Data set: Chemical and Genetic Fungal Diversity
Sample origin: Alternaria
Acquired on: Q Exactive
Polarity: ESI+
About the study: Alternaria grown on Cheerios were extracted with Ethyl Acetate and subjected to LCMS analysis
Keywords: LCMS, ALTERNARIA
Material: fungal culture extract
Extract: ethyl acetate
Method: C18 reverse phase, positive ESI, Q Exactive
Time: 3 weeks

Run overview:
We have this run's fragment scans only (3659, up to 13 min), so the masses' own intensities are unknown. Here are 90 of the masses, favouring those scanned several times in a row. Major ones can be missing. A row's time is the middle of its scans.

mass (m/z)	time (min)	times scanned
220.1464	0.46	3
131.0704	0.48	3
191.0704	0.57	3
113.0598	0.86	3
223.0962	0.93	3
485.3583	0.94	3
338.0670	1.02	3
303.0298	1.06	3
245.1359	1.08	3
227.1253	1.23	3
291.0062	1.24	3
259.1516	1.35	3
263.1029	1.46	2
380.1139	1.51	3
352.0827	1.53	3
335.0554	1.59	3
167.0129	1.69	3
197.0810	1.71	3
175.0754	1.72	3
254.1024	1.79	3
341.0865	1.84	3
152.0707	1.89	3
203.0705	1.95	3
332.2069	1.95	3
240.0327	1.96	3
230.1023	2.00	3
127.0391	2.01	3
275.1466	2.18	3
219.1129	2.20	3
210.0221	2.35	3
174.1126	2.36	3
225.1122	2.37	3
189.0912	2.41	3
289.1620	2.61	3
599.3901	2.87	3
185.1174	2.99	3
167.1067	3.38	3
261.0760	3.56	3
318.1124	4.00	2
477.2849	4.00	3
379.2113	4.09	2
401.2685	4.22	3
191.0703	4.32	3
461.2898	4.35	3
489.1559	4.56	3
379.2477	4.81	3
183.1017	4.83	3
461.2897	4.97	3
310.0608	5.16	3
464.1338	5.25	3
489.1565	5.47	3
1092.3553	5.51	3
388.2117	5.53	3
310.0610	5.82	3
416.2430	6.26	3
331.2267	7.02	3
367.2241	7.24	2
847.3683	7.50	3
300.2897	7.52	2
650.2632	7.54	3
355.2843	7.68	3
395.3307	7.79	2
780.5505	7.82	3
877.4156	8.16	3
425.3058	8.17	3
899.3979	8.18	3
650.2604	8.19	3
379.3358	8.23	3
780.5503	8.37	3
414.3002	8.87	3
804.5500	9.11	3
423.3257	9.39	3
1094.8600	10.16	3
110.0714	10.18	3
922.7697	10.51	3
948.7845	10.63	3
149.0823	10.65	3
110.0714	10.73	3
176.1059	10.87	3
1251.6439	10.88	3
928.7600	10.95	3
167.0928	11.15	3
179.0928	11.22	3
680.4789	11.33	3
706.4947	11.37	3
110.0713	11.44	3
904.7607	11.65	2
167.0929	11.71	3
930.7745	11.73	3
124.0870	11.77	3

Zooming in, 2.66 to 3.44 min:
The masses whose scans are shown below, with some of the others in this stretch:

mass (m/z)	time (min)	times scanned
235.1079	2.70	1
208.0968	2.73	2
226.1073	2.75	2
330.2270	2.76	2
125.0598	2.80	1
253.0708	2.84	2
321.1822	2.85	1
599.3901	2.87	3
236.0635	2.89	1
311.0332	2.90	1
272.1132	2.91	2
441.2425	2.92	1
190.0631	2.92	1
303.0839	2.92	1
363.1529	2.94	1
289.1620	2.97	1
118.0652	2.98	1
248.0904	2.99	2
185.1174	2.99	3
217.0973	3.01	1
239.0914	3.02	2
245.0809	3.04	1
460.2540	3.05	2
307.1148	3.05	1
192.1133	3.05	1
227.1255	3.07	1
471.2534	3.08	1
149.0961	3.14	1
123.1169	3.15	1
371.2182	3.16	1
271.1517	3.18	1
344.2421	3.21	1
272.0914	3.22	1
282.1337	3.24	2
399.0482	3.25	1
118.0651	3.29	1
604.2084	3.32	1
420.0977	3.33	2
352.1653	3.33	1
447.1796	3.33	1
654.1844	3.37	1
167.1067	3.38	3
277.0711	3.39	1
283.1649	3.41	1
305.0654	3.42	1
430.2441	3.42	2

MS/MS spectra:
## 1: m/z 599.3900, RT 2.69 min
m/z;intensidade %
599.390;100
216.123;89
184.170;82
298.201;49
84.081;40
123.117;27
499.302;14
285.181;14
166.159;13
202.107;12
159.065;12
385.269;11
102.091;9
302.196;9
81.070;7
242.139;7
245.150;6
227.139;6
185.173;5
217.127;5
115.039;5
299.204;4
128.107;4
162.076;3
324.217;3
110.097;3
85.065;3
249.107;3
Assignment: Ion formula probably C31H55N2O9+.
Assigned peaks: 81.070 C6H9+; 84.081 C5H10N+; 102.091 C5H12NO+; 115.039 C5H7O3+; 123.117 C9H15+; 159.065 C7H11O4+; 166.159 C11H20N+; 184.170 C11H22NO+; 202.107 C9H16NO4+; 216.123 C10H18NO4+; 227.139 C11H19N2O3+; 242.139 C12H20NO4+; 245.150 C11H21N2O4+; 285.181 C14H25N2O4+; 298.201 C16H28NO4+; 302.196 C15H28NO5+; 385.269 C20H37N2O5+; 499.302 C25H43N2O8+; 599.390 C31H55N2O9+ precursor

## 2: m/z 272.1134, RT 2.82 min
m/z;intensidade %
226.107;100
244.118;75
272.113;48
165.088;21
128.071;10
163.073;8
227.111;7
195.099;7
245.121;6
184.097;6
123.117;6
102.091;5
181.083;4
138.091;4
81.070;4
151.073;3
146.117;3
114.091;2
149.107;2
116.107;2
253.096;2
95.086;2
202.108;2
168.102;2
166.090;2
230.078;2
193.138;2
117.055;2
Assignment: Ion formula probably C12H18NO6+. This scan alone may not settle the call.
Assigned peaks: 102.091 C5H12NO+; 123.117 C9H15+; 128.071 C6H10NO2+; 138.091 C8H12NO+; 184.097 C9H14NO3+; 226.107 C11H16NO4+; 244.118 C11H18NO5+; 272.113 C12H18NO6+ precursor

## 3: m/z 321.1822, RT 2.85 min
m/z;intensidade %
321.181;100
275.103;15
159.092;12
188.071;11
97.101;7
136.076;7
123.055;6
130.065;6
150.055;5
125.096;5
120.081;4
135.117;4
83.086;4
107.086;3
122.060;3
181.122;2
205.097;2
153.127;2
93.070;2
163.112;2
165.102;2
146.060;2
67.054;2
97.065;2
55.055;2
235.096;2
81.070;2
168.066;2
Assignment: By mass alone: 168.066 C8H10NO3+, 165.102 C9H13N2O+, 163.112 C11H15O+, 159.092 C10H11N2+, 153.127 C10H17O+, 136.076 C8H10NO+, 135.117 C10H15+, 130.065 C9H8N+, 125.096 C8H13O+, 123.055 C6H7N2O+, 122.060 C7H8NO+, 120.081 C8H10N+, 107.086 C8H11+, 97.101 C7H13+, 97.065 C6H9O+, 93.070 C7H9+, 83.086 C6H11+, 81.070 C6H9+, 67.054 C5H7+, 55.055 C4H7+.

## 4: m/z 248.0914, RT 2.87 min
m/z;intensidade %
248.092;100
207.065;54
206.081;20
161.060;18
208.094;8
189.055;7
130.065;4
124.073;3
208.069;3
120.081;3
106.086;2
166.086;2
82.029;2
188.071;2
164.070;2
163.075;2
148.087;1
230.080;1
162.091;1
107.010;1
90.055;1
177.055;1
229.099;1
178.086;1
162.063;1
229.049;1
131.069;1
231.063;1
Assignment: Ion formula C13H14NO4+; adduct and structure open. This scan alone may not settle the call.
Assigned peaks: 120.081 C8H10N+; 130.065 C9H8N+; 161.060 C10H9O2+; 189.055 C11H9O3+; 206.081 C11H12NO3+; 207.065 C11H11O4+; 248.092 C13H14NO4+ precursor

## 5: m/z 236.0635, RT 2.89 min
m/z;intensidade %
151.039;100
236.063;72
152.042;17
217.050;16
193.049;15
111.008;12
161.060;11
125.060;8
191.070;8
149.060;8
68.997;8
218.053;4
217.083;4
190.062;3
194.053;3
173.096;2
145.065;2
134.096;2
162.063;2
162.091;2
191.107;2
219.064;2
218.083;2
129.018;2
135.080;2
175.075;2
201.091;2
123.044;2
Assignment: Likely formula C12H10O5 ([M+H]+, ion C12H11O5+). What was isolated is the M+1 isotope of that ion.

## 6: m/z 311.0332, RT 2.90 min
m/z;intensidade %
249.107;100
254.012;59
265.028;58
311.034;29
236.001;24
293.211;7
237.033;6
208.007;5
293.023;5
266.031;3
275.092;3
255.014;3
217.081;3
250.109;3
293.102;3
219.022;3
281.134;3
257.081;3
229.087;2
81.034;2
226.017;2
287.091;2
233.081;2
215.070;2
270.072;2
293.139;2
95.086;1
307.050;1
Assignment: Ion formula probably C12H11N2O6S+.
Assigned peaks: 208.007 C9H6NO3S+; 236.001 C10H6NO4S+; 237.033 C10H9N2O3S+; 254.012 C10H8NO5S+; 265.028 C11H9N2O4S+; 293.023 C12H9N2O5S+; 311.034 C12H11N2O6S+ precursor
Possible structures for C12H10N2O6S [M+H]+ (probability): O=C1C2=C(C=CC(C(=O)O)N2)C(=O)C2=C1NCCS2(=O)=O, p=0.19; none of these, p=0.81

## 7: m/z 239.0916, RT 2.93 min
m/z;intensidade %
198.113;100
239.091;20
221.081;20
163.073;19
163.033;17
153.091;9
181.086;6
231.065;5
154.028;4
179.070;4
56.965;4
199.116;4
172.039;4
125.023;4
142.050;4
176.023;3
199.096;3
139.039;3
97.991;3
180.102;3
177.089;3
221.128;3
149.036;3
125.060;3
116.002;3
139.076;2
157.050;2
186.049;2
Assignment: Likely formula C12H14O5 ([M+H]+, ion C12H15O5+). Some main peaks are unassigned, so the spectrum may be mixed.

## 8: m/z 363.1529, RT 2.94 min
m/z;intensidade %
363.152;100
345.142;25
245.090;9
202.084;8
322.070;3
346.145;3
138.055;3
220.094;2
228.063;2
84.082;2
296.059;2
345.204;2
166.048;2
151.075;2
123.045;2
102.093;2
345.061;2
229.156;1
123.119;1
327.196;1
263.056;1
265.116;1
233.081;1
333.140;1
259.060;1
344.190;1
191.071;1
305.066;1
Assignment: Tentative formulas, best first: C16H24N2NaO6+ 0.74. The first would be C16H24N2O6 as [M+Na]+. Assuming C16H24N2NaO6+: assigned ions: 345.142 C16H22N2NaO5+, 265.116 C11H18N2NaO4+, 245.090 C11H14N2NaO3+, 233.081 C13H13O4+, 228.063 C11H11NNaO3+, 220.094 C10H15NNaO3+, 202.084 C10H13NNaO2+, 191.071 C11H11O3+, 166.048 C6H9NNaO3+, 151.075 C9H11O2+, 138.055 C7H8NO2+, 123.045 C7H7O2+. Precursor loses H2O to 345.142.

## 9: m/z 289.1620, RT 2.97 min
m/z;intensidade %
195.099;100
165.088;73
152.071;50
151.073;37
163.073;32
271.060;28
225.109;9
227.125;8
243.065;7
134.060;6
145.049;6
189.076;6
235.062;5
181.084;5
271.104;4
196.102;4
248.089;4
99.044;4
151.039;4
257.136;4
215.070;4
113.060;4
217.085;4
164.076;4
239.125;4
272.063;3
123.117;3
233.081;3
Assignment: Ion formula probably C10H21N6O4+.
Assigned peaks: 99.044 C5H7O2+; 145.049 C6H9O4+; 189.076 C9H9N4O+; 195.099 C7H11N6O+; 225.109 C8H13N6O2+; 227.125 C8H15N6O2+
Possible structures for C10H20N6O4 [M+H]+ (probability): COCN(CO)c1nc(N)nc(N(COC)COC)n1, p=0.15; none of these, p=0.85

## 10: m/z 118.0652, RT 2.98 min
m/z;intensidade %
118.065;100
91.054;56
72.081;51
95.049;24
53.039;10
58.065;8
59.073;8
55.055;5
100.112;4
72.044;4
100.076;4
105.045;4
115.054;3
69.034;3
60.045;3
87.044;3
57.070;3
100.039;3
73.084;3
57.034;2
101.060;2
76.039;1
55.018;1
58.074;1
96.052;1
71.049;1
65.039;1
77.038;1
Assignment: Ion formula probably C8H8N+. Possibly formed in the source.

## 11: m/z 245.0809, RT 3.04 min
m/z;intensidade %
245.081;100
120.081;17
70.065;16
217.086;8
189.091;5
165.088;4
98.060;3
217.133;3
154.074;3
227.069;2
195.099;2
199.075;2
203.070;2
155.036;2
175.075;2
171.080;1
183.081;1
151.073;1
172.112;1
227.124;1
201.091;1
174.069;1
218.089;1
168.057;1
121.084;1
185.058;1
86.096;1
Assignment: Precursor loses CO to 217.086, C2H2O to 203.070, CH2O2 to 199.075. By mass alone: 98.060 C5H8NO+, 70.065 C4H8N+.

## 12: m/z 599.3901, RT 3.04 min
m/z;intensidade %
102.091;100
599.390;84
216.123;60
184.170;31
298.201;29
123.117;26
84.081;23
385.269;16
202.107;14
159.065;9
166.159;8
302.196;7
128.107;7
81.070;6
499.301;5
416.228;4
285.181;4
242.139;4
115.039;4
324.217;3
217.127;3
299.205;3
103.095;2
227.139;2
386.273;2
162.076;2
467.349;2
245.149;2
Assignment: Tentative formulas, best first: C31H55N2O9+ 0.66. Assuming C31H55N2O9+: assigned ions: 499.301 C25H43N2O8+, 416.228 C20H34NO8+, 385.269 C20H37N2O5+, 302.196 C15H28NO5+, 298.201 C16H28NO4+, 216.123 C10H18NO4+, 202.107 C9H16NO4+, 184.170 C11H22NO+, 166.159 C11H20N+, 159.065 C7H11O4+, 128.107 C7H14NO+, 123.117 C9H15+, 102.091 C5H12NO+, 84.081 C5H10N+, 81.070 C6H9+.

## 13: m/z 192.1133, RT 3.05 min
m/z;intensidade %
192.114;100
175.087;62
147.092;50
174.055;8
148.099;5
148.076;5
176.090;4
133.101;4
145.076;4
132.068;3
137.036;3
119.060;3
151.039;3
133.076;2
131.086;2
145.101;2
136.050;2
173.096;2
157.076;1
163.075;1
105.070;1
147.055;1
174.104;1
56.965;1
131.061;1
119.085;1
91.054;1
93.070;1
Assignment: Ion formula C10H14N3O+; adduct and structure open.
Assigned peaks: 119.060 C7H7N2+; 145.076 C9H9N2+; 147.092 C9H11N2+; 148.076 C9H10NO+; 175.087 C10H11N2O+; 192.114 C10H14N3O+ precursor

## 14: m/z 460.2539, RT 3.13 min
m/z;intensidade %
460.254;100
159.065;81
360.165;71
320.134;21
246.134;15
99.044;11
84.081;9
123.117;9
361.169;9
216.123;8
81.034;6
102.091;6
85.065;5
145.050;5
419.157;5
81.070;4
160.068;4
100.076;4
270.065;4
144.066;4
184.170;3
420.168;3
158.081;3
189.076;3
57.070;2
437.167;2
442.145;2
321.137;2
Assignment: Likely formula C22H37NO9 ([M+H]+, ion C22H38NO9+).
Assigned peaks: 81.034 C5H5O+; 81.070 C6H9+; 84.081 C5H10N+; 85.065 C5H9O+; 99.044 C5H7O2+; 100.076 C5H10NO+; 102.091 C5H12NO+; 123.117 C9H15+; 144.066 C6H10NO3+; 145.050 C6H9O4+; 159.065 C7H11O4+; 184.170 C11H22NO+; 216.123 C10H18NO4+; 246.134 C11H20NO5+; 320.134 C13H22NO8+; 360.165 C16H26NO8+; 460.254 C22H38NO9+ precursor
Possible structures for C22H37NO9 [M+H]+ (probability): COC(=O)CCC(=O)OCCOC(=O)CCC(=O)OCCN1C(C)(C)CC(O)CC1(C)C (in silico), p=0.18; none of these, p=0.82

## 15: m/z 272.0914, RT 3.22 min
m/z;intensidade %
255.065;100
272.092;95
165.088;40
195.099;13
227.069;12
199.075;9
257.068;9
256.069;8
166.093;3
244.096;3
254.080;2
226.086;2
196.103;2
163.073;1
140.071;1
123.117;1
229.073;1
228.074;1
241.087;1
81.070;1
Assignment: Ion formula C15H14NO4+; adduct and structure open.
Assigned peaks: 199.075 C13H11O2+; 255.065 C15H11O4+; 272.092 C15H14NO4+ precursor

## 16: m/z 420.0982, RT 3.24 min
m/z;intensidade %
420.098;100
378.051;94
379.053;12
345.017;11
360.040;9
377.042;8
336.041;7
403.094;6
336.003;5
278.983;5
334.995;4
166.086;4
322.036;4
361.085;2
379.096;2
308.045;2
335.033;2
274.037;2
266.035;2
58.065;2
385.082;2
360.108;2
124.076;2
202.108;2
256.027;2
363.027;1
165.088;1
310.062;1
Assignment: Probably not a sample metabolite as such: iron adduct ion, FeC18H24N2O6+.

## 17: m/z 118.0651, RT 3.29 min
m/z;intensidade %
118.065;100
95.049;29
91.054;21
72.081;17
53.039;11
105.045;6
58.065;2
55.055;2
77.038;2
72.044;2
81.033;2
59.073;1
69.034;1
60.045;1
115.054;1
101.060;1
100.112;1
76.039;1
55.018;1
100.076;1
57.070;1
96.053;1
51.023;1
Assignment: Ion formula probably C8H8N+.

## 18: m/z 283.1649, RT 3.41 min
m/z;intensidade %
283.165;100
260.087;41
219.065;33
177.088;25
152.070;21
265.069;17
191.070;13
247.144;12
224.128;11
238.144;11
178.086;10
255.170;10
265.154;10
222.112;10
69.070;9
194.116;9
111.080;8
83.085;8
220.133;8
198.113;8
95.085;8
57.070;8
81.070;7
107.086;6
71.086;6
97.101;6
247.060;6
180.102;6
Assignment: Ion formula probably C14H23N2O4+. This ion alone may not settle the call.
Assigned peaks: 57.070 C4H9+; 69.070 C5H9+; 71.086 C5H11+; 81.070 C6H9+; 83.085 C6H11+; 95.085 C7H11+; 97.101 C7H13+; 107.086 C8H11+; 111.080 C7H11O+; 152.070 C8H10NO2+; 178.086 C10H12NO2+; 180.102 C10H14NO2+; 191.070 C11H11O3+; 198.113 C10H16NO3+; 220.133 C13H18NO2+; 222.112 C12H16NO3+; 224.128 C12H18NO3+; 238.144 C13H20NO3+; 247.144 C14H19N2O2+; 255.170 C13H23N2O3+; 265.154 C14H21N2O3+; 283.165 C14H23N2O4+ precursor

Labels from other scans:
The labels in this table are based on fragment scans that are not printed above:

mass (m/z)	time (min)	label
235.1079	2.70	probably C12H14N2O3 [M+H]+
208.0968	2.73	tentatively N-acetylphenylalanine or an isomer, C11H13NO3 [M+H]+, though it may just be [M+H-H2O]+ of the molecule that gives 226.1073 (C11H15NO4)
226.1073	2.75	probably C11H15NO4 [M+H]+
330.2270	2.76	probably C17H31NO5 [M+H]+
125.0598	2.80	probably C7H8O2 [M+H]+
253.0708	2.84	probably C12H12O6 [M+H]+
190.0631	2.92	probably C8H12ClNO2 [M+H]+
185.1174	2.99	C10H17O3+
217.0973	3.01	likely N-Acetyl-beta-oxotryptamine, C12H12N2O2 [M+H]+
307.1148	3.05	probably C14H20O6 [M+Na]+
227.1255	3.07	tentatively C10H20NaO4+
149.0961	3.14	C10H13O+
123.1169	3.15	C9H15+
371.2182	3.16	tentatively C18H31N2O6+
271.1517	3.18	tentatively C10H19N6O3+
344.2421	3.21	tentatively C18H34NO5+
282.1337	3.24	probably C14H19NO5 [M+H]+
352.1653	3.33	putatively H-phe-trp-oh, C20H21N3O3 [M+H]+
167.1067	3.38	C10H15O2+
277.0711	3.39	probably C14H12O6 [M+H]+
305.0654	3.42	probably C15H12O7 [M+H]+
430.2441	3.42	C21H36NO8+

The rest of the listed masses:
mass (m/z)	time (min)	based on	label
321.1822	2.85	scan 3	not assigned
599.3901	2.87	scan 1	tentatively C31H55N2O9+
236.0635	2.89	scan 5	perhaps an isotope peak of C12H11O5+
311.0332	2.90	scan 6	tentatively C12H11N2O6S+
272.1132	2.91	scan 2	tentatively C12H18NO6+
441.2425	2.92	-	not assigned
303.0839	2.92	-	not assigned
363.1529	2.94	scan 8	not assigned
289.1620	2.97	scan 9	tentatively C10H21N6O4+
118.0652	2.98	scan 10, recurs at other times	tentatively C8H8N+ (perhaps background, or a peak's tail)
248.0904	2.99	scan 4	probably C13H14NO4+
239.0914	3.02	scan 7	probably C12H14O5 [M+H]+ (the spectrum may be mixed)
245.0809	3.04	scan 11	not assigned
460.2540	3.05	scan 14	probably C22H37NO9 [M+H]+
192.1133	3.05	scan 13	C10H14N3O+
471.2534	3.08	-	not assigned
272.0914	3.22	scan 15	C15H14NO4+
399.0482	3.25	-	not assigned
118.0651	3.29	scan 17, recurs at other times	tentatively C8H8N+ (perhaps background, or a peak's tail)
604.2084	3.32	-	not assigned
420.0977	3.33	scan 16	probably an iron adduct ion
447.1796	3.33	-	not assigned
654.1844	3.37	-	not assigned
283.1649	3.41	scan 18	tentatively C14H23N2O4+